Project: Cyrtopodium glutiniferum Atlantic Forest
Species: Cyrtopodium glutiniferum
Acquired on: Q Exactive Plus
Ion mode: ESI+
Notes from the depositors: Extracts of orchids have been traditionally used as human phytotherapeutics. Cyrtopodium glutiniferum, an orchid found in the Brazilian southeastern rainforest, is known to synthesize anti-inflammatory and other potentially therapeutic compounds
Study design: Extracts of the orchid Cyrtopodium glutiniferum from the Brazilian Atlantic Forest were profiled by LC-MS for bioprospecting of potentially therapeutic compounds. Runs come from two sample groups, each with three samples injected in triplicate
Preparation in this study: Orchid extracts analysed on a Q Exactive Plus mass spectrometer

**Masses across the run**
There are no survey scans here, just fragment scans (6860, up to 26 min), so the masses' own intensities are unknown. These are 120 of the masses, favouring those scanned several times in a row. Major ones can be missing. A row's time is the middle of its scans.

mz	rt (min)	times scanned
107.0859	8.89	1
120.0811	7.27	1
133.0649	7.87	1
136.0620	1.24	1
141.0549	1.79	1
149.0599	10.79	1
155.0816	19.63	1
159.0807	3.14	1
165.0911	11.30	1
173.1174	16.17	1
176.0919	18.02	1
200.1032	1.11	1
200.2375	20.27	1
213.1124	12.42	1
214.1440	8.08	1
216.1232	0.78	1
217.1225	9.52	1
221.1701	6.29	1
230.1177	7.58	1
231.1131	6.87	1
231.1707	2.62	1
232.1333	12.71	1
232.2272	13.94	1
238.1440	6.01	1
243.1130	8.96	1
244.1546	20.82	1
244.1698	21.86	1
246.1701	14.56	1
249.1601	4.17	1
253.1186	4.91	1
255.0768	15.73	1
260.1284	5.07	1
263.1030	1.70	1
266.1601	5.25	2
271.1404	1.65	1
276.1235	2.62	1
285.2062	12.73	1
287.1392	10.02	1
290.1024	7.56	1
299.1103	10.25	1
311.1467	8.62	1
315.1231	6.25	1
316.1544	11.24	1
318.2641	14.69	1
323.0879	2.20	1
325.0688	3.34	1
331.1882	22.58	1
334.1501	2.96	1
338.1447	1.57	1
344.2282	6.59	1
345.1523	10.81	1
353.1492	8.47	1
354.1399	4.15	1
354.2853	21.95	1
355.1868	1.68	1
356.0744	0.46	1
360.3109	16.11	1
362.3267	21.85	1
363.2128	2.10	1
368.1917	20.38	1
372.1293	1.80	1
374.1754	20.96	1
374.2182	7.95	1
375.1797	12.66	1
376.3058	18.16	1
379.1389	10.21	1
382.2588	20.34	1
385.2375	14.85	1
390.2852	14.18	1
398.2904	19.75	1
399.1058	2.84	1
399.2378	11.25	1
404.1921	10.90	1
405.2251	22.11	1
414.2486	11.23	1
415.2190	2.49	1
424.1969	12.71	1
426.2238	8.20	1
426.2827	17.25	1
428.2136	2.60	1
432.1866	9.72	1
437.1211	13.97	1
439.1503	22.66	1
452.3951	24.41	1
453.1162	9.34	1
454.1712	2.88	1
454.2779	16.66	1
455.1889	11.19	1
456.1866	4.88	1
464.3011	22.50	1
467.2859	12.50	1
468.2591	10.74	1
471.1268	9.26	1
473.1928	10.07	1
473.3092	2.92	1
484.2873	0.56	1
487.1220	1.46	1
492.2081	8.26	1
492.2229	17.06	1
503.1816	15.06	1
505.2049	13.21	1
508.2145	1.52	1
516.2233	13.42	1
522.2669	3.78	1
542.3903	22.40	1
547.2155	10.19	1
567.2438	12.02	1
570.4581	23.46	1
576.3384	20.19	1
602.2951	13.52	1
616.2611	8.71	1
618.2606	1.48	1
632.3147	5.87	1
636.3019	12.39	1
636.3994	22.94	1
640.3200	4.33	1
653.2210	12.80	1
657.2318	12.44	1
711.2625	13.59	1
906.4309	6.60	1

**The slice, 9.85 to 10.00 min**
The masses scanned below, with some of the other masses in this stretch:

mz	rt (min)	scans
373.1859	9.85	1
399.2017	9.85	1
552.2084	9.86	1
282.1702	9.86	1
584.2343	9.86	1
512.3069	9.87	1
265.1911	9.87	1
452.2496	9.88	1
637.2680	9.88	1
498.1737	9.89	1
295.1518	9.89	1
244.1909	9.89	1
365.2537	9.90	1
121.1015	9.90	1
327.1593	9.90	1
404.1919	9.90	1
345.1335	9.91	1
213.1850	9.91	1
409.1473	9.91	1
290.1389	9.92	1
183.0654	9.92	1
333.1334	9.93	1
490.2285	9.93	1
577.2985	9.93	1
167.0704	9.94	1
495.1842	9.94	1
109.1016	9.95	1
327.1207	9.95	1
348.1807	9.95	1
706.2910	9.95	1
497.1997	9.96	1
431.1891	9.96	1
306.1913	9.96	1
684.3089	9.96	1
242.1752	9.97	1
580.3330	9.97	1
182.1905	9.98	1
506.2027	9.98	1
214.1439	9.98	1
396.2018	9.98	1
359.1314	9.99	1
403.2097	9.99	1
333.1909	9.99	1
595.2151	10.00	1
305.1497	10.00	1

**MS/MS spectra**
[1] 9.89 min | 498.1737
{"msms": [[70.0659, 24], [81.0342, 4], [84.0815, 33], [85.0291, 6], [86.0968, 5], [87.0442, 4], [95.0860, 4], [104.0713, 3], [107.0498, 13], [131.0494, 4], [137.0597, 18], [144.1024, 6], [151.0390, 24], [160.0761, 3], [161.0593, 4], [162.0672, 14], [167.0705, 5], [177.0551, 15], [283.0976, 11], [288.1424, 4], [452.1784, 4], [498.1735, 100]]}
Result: Likely formula C24H29NO9 ([M+Na]+, ion C24H29NNaO9+). Class: Organooxygen compounds. Another ion of the same compound would help confirm this.
Annotated peaks: 70.0659 C4H8N+; 81.0342 C5H5O+; 84.0815 C5H10N+; 85.0291 C4H5O2+; 86.0968 C5H12N+; 87.0442 C4H7O2+; 95.0860 C7H11+; 104.0713 C4H10NO2+; 107.0498 C7H7O+; 131.0494 C9H7O+; 137.0597 C8H9O2+; 144.1024 C7H14NO2+; 151.0390 C8H7O3+; 160.0761 C10H10NO+; 162.0672 C10H10O2+•; 167.0705 C9H11O3+; 177.0551 C10H9O3+; 283.0976 C17H15O4+; 498.1735 C24H29NNaO9+ precursor

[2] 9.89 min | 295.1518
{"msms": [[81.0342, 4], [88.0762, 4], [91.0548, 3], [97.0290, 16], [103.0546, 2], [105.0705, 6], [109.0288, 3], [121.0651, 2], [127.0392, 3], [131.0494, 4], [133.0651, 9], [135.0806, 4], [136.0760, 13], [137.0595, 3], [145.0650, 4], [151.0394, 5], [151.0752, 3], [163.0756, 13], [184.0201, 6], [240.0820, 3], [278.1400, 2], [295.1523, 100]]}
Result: Ion formula probably C14H24NaO5+. Another ion of the same compound would help confirm this.
Annotated peaks: 81.0342 C5H5O+; 91.0548 C7H7+; 97.0290 C5H5O2+; 103.0546 C8H7+; 105.0705 C8H9+; 109.0288 C6H5O2+; 121.0651 C8H9O+; 127.0392 C6H7O3+; 131.0494 C9H7O+; 133.0651 C9H9O+; 135.0806 C9H11O+; 137.0595 C8H9O2+; 145.0650 C10H9O+; 151.0394 C8H7O3+; 151.0752 C9H11O2+; 295.1523 C14H24NaO5+ precursor

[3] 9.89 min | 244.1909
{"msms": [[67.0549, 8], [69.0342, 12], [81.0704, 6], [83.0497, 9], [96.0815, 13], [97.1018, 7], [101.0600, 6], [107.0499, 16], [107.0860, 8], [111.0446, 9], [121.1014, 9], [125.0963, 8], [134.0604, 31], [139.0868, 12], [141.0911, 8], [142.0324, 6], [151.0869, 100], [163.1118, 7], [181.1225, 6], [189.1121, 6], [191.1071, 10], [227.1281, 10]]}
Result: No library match. No confident formula. Low-mass fragments fit 125.0963 C8H13O+, 101.0600 C5H9O2+, 97.1018 C7H13+, 96.0815 C6H10N+, 83.0497 C5H7O+, 81.0704 C6H9+, 69.0342 C4H5O+, 67.0549 C5H7+.

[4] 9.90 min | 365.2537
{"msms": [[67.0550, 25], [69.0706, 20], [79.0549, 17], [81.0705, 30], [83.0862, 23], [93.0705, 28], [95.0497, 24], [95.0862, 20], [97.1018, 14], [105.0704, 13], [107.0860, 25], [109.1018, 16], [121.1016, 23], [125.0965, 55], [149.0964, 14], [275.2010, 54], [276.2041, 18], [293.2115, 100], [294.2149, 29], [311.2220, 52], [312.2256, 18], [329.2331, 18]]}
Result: Likely formula C18H36O7 ([M+H]+, ion C18H37O7+). Class: Fatty Acyls.
Structure candidates for C18H36O7 [M+H]+, most likely first: 9,10,12,13,18-pentahydroxyoctadecanoic acid, O=C(O)CCCCCCCC(O)C(O)CC(O)C(O)CCCCCO, p=0.10; not listed, p=0.90
Annotated peaks: 67.0550 C5H7+; 69.0706 C5H9+; 79.0549 C6H7+; 81.0705 C6H9+; 83.0862 C6H11+; 93.0705 C7H9+; 95.0497 C6H7O+; 95.0862 C7H11+; 97.1018 C7H13+; 105.0704 C8H9+; 107.0860 C8H11+; 109.1018 C8H13+; 121.1016 C9H13+; 125.0965 C8H13O+; 149.0964 C10H13O+; 275.2010 C18H27O2+; 293.2115 C18H29O3+; 329.2331 C18H33O5+ (loss of 2 H2O)

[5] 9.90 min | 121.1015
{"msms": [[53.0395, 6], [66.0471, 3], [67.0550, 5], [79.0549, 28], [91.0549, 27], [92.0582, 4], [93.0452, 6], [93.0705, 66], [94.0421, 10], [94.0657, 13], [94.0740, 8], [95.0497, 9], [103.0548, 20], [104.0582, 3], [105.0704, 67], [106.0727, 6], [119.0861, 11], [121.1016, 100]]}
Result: Composition C9H13+; not identified further.
Annotated peaks: 53.0395 C4H5+ (loss of C5H8); 67.0550 C5H7+ (loss of C4H6); 79.0549 C6H7+ (loss of C3H6); 91.0549 C7H7+ (loss of C2H6); 93.0705 C7H9+ (loss of C2H4); 105.0704 C8H9+ (loss of CH4); 121.1016 C9H13+ precursor

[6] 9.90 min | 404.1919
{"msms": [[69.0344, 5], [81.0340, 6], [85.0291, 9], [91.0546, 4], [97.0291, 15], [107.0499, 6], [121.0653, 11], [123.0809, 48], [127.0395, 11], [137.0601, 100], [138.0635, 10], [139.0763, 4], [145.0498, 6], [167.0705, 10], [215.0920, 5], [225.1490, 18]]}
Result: Likely formula C18H26O9 ([M+NH4]+, ion C18H30NO9+).
Annotated peaks: 69.0344 C4H5O+; 81.0340 C5H5O+; 85.0291 C4H5O2+; 91.0546 C7H7+; 97.0291 C5H5O2+; 107.0499 C7H7O+; 121.0653 C8H9O+; 123.0809 C8H11O+; 127.0395 C6H7O3+; 137.0601 C8H9O2+; 139.0763 C8H11O2+; 145.0498 C6H9O4+; 167.0705 C9H11O3+; 215.0920 C10H15O5+; 225.1490 C13H21O3+

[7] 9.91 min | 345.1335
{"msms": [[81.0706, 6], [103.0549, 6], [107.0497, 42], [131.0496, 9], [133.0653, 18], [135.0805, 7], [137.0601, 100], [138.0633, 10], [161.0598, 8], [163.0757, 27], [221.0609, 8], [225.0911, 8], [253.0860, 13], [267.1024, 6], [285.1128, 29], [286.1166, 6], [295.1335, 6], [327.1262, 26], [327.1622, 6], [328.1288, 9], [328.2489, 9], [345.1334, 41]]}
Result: Likely formula C19H20O6 ([M+H]+, ion C19H21O6+).
Annotated peaks: 81.0706 C6H9+; 103.0549 C8H7+; 107.0497 C7H7O+; 131.0496 C9H7O+; 133.0653 C9H9O+; 135.0805 C9H11O+; 137.0601 C8H9O2+; 161.0598 C10H9O2+; 163.0757 C10H11O2+; 225.0911 C15H13O2+; 253.0860 C16H13O3+ (loss of C3H8O3); 267.1024 C17H15O3+ (loss of C2H6O3); 285.1128 C17H17O4+ (loss of C2H4O2); 345.1334 C19H21O6+ precursor

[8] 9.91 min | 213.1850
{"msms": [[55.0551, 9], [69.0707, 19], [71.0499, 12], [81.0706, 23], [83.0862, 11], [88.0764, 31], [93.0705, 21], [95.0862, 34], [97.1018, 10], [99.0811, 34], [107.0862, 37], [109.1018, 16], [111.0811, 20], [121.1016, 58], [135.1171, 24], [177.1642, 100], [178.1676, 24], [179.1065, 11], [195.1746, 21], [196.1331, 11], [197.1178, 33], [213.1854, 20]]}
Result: Likely formula C13H24O2 ([M+H]+, ion C13H25O2+).
Annotated peaks: 55.0551 C4H7+; 69.0707 C5H9+; 71.0499 C4H7O+; 81.0706 C6H9+; 83.0862 C6H11+; 93.0705 C7H9+; 95.0862 C7H11+; 97.1018 C7H13+; 99.0811 C6H11O+; 107.0862 C8H11+; 109.1018 C8H13+; 111.0811 C7H11O+; 135.1171 C10H15+; 177.1642 C13H21+ (loss of 2 H2O); 195.1746 C13H23O+ (loss of H2O); 213.1854 C13H25O2+ precursor

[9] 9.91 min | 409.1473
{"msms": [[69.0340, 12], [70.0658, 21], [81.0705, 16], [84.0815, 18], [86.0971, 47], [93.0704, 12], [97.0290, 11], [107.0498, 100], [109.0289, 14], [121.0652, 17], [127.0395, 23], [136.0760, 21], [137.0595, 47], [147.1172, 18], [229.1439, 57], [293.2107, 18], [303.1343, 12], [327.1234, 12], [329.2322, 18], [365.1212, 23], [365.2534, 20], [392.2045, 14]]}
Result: Elutes with scan 6, and the two masses fit one molecule, C18H26O9, as [M+NH4]+ there and [M+Na]+ here. From this scan alone: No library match. No confident formula. Low-mass fragments fit 147.1172 C11H15+, 136.0760 C8H10NO+, 127.0395 C6H7O3+, 121.0652 C8H9O+, 109.0289 C6H5O2+, 107.0498 C7H7O+, 97.0290 C5H5O2+, 93.0704 C7H9+, 86.0971 C5H12N+, 84.0815 C5H10N+, 81.0705 C6H9+, 70.0658 C4H8N+, 69.0340 C4H5O+.

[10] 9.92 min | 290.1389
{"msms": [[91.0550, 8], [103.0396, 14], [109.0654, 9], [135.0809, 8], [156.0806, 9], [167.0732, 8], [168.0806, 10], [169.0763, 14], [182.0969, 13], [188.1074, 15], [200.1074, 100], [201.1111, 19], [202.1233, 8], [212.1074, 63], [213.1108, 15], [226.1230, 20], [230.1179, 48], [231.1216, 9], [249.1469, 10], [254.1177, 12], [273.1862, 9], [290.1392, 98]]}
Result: Composition C16H20NO4+; not identified further.
Annotated peaks: 91.0550 C7H7+; 103.0396 C4H7O3+; 109.0654 C7H9O+; 135.0809 C9H11O+; 156.0806 C11H10N+; 168.0806 C12H10N+; 182.0969 C13H12N+; 188.1074 C12H14NO+; 200.1074 C13H14NO+ (loss of C3H6O3); 202.1233 C13H16NO+ (loss of C3H4O3); 212.1074 C14H14NO+ (loss of C2H6O3); 226.1230 C15H16NO+ (loss of CH2O2 + H2O); 230.1179 C14H16NO2+ (loss of C2H4O2); 254.1177 C16H16NO2+ (loss of 2 H2O); 290.1392 C16H20NO4+ precursor

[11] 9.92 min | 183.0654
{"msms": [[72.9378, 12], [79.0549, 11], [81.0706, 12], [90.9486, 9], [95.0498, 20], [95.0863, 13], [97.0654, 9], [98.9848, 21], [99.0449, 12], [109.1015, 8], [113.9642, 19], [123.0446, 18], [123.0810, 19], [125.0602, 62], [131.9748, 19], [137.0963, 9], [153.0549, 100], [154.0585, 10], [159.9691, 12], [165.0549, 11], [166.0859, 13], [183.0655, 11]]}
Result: Likely formula C9H10O4 ([M+H]+, ion C9H11O4+).
Annotated peaks: 79.0549 C6H7+; 81.0706 C6H9+; 95.0498 C6H7O+ (loss of C3H4O3); 95.0863 C7H11+ (loss of C2O4); 97.0654 C6H9O+ (loss of C3H2O3); 99.0449 C5H7O2+ (loss of C4H4O2); 123.0446 C7H7O2+ (loss of C2H4O2); 125.0602 C7H9O2+ (loss of C2H2O2); 153.0549 C8H9O3+ (loss of CH2O); 165.0549 C9H9O3+ (loss of H2O); 183.0655 C9H11O4+ precursor

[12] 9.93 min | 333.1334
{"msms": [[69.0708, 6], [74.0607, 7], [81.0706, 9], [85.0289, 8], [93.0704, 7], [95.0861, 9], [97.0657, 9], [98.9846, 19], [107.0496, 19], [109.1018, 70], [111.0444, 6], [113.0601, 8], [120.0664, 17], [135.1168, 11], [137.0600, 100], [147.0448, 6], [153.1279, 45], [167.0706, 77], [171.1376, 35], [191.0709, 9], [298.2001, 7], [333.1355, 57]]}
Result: Composition C18H21O6+; not identified further.
Annotated peaks: 69.0708 C5H9+; 81.0706 C6H9+; 85.0289 C4H5O2+; 93.0704 C7H9+; 95.0861 C7H11+; 97.0657 C6H9O+; 107.0496 C7H7O+; 109.1018 C8H13+; 111.0444 C6H7O2+; 113.0601 C6H9O2+; 135.1168 C10H15+; 137.0600 C8H9O2+; 147.0448 C9H7O2+; 153.1279 C10H17O+; 167.0706 C9H11O3+; 191.0709 C11H11O3+; 333.1355 C18H21O6+ precursor

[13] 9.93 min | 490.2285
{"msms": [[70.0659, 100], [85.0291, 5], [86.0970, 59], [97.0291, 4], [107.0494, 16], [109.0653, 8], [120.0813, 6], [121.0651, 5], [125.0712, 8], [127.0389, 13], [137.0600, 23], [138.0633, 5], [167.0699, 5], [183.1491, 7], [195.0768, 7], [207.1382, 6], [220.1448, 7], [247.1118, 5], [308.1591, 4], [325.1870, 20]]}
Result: Composition C22H36NO11+; not identified further. A better scan would help confirm this.
Annotated peaks: 85.0291 C4H5O2+; 97.0291 C5H5O2+; 107.0494 C7H7O+; 109.0653 C7H9O+; 121.0651 C8H9O+; 127.0389 C6H7O3+; 137.0600 C8H9O2+; 207.1382 C13H19O2+; 247.1118 C18H15O+; 325.1870 C14H29O8+

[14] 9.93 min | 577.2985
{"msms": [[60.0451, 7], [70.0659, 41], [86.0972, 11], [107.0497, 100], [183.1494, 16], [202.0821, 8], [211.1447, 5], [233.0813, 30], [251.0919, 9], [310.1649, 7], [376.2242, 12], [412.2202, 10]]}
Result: Likely formula C27H40N6O8 ([M+H]+, ion C27H41N6O8+). Class: Polypeptides.
Structure candidates for C27H40N6O8 [M+H]+, most likely first: CCC(C)C(NC(=O)C1CCCN1C(=O)C(CC(N)=O)NC(=O)C(N)CO)C(=O)NC(Cc1ccccc1)C(=O)O (in silico), p=0.10; not listed, p=0.90
Annotated peaks: 60.0451 C2H6NO+; 70.0659 C4H8N+; 86.0972 C5H12N+; 107.0497 C7H7O+; 183.1494 C10H19N2O+; 211.1447 C11H19N2O2+; 233.0813 C13H13O4+; 251.0919 C13H15O5+; 376.2242 C20H30N3O4+; 412.2202 C18H30N5O6+

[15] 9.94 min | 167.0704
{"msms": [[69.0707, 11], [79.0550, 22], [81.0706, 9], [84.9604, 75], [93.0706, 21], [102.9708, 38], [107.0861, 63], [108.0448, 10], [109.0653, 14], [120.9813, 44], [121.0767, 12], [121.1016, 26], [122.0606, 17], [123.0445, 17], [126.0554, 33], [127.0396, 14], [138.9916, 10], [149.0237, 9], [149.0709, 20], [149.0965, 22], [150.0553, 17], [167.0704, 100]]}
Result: Likely formula C9H10O3 ([M+H]+, ion C9H11O3+).

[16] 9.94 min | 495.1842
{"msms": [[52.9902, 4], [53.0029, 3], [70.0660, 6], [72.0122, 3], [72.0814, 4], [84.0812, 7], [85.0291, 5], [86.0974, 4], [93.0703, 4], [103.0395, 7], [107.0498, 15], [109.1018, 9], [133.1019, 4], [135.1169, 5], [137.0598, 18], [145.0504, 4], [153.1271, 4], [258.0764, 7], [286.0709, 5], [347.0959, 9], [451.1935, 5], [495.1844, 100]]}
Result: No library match. No confident formula. Low-mass fragments fit 145.0504 C6H9O4+, 133.1019 C10H13+, 109.1018 C8H13+, 107.0498 C7H7O+, 103.0395 C4H7O3+, 93.0703 C7H9+, 85.0291 C4H5O2+, 84.0812 C5H10N+, 72.0814 C4H10N+.

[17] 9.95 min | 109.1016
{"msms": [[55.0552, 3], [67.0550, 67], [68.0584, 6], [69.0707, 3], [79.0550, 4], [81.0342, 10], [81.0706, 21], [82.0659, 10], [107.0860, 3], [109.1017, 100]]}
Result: Composition C8H13+; not identified further.
Annotated peaks: 55.0552 C4H7+ (loss of C4H6); 67.0550 C5H7+ (loss of C3H6); 69.0707 C5H9+ (loss of C3H4); 79.0550 C6H7+ (loss of C2H6); 81.0706 C6H9+ (loss of C2H4); 109.1017 C8H13+ precursor

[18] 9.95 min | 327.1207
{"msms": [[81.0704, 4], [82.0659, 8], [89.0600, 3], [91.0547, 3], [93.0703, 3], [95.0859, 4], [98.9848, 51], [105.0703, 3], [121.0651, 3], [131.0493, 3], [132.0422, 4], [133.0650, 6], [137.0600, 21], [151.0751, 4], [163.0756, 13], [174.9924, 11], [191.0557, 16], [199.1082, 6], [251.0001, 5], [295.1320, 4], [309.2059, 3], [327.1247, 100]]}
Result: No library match. No confident formula. Low-mass fragments fit 133.0650 C9H9O+, 131.0493 C9H7O+, 121.0651 C8H9O+, 105.0703 C8H9+, 95.0859 C7H11+, 93.0703 C7H9+, 91.0547 C7H7+, 89.0600 C4H9O2+, 82.0659 C5H8N+, 81.0704 C6H9+.

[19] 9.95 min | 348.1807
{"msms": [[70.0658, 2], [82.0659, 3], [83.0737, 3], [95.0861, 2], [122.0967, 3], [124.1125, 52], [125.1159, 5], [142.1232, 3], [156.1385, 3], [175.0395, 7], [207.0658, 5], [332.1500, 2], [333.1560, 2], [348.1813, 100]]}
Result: Likely formula C19H25NO5 ([M+H]+, ion C19H26NO5+). Class: Cinnamic acids and derivatives.
Structure candidates for C19H25NO5 [M+H]+, most likely first: COc1cc(C=CC(=O)OCC2CCN3CCCC23)cc(OC)c1O (in silico), p=0.16; not listed, p=0.84
Annotated peaks: 70.0658 C4H8N+; 82.0659 C5H8N+; 95.0861 C7H11+; 122.0967 C8H12N+; 124.1125 C8H14N+; 142.1232 C8H16NO+; 156.1385 C9H18NO+; 175.0395 C10H7O3+; 207.0658 C11H11O4+; 332.1500 C18H22NO5+ (loss of CH4); 348.1813 C19H26NO5+ precursor

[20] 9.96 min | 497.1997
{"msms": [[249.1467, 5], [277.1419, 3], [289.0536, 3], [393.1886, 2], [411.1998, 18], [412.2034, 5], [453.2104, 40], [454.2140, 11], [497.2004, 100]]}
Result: Likely formula C22H34O11 ([M+Na]+, ion C22H34NaO11+).
Annotated peaks: 249.1467 C13H22NaO3+; 277.1419 C14H22NaO4+; 289.0536 C9H14NaO9+; 411.1998 C19H32NaO8+ (loss of C3H2O3); 453.2104 C21H34NaO9+ (loss of CO2); 497.2004 C22H34NaO11+ precursor

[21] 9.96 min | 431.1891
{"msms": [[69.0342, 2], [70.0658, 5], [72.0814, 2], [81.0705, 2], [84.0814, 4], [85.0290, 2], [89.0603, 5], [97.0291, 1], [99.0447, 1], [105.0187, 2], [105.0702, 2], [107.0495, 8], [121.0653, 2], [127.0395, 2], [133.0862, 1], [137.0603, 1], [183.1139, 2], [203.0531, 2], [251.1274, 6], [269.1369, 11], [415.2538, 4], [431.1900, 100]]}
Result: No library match. No confident formula. Neutral losses: C6H10O5 to 269.1369, C6H12O6 to 251.1274. Low-mass fragments fit 137.0603 C8H9O2+, 133.0862 C6H13O3+, 127.0395 C6H7O3+, 121.0653 C8H9O+, 107.0495 C7H7O+, 105.0702 C8H9+, 105.0187 C3H5O4+, 99.0447 C5H7O2+, 97.0291 C5H5O2+, 89.0603 C4H9O2+, 85.0290 C4H5O2+, 84.0814 C5H10N+, 81.0705 C6H9+, 72.0814 C4H10N+, 70.0658 C4H8N+, 69.0342 C4H5O+.

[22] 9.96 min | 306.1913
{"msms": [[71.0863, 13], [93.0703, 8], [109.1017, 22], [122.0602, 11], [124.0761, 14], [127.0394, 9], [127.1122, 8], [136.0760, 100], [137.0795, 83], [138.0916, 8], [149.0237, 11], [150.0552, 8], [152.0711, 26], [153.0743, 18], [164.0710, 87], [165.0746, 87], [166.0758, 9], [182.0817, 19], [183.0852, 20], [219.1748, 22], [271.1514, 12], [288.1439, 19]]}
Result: Ion formula probably C14H28NO6+.
Annotated peaks: 71.0863 C5H11+; 93.0703 C7H9+; 109.1017 C8H13+; 127.0394 C6H7O3+; 127.1122 C8H15O+; 149.0237 C8H5O3+; 150.0552 C8H8NO2+; 152.0711 C8H10NO2+; 164.0710 C9H10NO2+

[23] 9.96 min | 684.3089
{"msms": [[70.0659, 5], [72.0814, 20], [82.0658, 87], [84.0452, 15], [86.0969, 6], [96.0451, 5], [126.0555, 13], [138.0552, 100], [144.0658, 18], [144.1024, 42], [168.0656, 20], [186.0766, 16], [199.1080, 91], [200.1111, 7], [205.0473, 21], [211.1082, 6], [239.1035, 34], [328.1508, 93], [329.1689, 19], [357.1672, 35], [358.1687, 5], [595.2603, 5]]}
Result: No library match. No confident formula. Low-mass fragments fit 144.1024 C7H14NO2+, 144.0658 C6H10NO3+, 138.0552 C7H8NO2+, 126.0555 C6H8NO2+, 96.0451 C5H6NO+, 86.0969 C5H12N+, 84.0452 C4H6NO+, 82.0658 C5H8N+, 72.0814 C4H10N+, 70.0659 C4H8N+.

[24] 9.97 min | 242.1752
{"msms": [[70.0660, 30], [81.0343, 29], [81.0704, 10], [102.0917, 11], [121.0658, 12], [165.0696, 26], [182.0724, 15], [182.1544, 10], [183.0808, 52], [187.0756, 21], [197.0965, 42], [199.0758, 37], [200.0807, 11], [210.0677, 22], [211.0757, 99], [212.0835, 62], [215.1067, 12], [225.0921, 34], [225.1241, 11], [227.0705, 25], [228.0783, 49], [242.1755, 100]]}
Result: Ion formula probably C13H24NO3+. A better scan would help confirm this. Much of the strong signal is not assigned to this ion.

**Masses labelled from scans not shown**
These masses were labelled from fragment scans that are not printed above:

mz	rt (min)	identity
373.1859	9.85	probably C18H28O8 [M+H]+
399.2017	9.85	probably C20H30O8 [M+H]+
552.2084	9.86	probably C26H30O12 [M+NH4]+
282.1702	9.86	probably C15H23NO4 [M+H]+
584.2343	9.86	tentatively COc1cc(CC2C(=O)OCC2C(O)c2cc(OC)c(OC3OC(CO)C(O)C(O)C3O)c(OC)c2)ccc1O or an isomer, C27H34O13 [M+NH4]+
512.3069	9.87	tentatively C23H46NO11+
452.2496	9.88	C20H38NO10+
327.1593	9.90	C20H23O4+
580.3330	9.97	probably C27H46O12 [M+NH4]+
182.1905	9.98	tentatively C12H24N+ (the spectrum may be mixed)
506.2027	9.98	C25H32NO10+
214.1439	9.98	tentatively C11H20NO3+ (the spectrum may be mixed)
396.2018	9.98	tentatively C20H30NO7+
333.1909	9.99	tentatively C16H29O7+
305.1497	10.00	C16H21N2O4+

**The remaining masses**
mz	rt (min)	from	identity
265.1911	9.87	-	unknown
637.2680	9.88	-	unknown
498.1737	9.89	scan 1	probably C24H29NO9 [M+Na]+
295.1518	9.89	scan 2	tentatively C14H24NaO5+
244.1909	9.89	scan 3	unknown
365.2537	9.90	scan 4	probably C18H36O7 [M+H]+
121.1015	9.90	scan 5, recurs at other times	C9H13+ (perhaps background, or a peak's tail)
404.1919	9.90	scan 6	probably C18H26O9 [M+NH4]+
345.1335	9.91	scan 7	probably C19H20O6 [M+H]+
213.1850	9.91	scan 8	probably C13H24O2 [M+H]+
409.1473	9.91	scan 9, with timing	probably [M+Na]+ of the molecule that gives 404.1919 (C18H26O9)
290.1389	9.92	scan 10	C16H20NO4+
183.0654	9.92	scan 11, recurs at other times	probably C9H10O4 [M+H]+ (perhaps background, or a peak's tail)
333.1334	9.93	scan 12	C18H21O6+
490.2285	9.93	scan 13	probably C22H36NO11+
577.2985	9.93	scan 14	probably C27H40N6O8 [M+H]+
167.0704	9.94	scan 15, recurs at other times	probably C9H10O3 [M+H]+ (perhaps background, or a peak's tail)
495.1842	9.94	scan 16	unknown
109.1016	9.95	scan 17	C8H13+
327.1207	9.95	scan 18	unknown
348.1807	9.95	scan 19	probably C19H25NO5 [M+H]+
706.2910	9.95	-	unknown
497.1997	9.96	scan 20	probably C22H34O11 [M+Na]+
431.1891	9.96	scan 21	unknown
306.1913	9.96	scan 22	tentatively C14H28NO6+
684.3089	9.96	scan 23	unknown
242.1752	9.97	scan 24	tentatively C13H24NO3+ (the spectrum may be mixed)
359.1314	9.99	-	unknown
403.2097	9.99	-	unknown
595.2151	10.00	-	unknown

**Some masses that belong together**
- At 9.90 min, 2 masses probably come from one molecule, C18H26O9: 404.1919 [M+NH4]+ and 409.1473 [M+Na]+.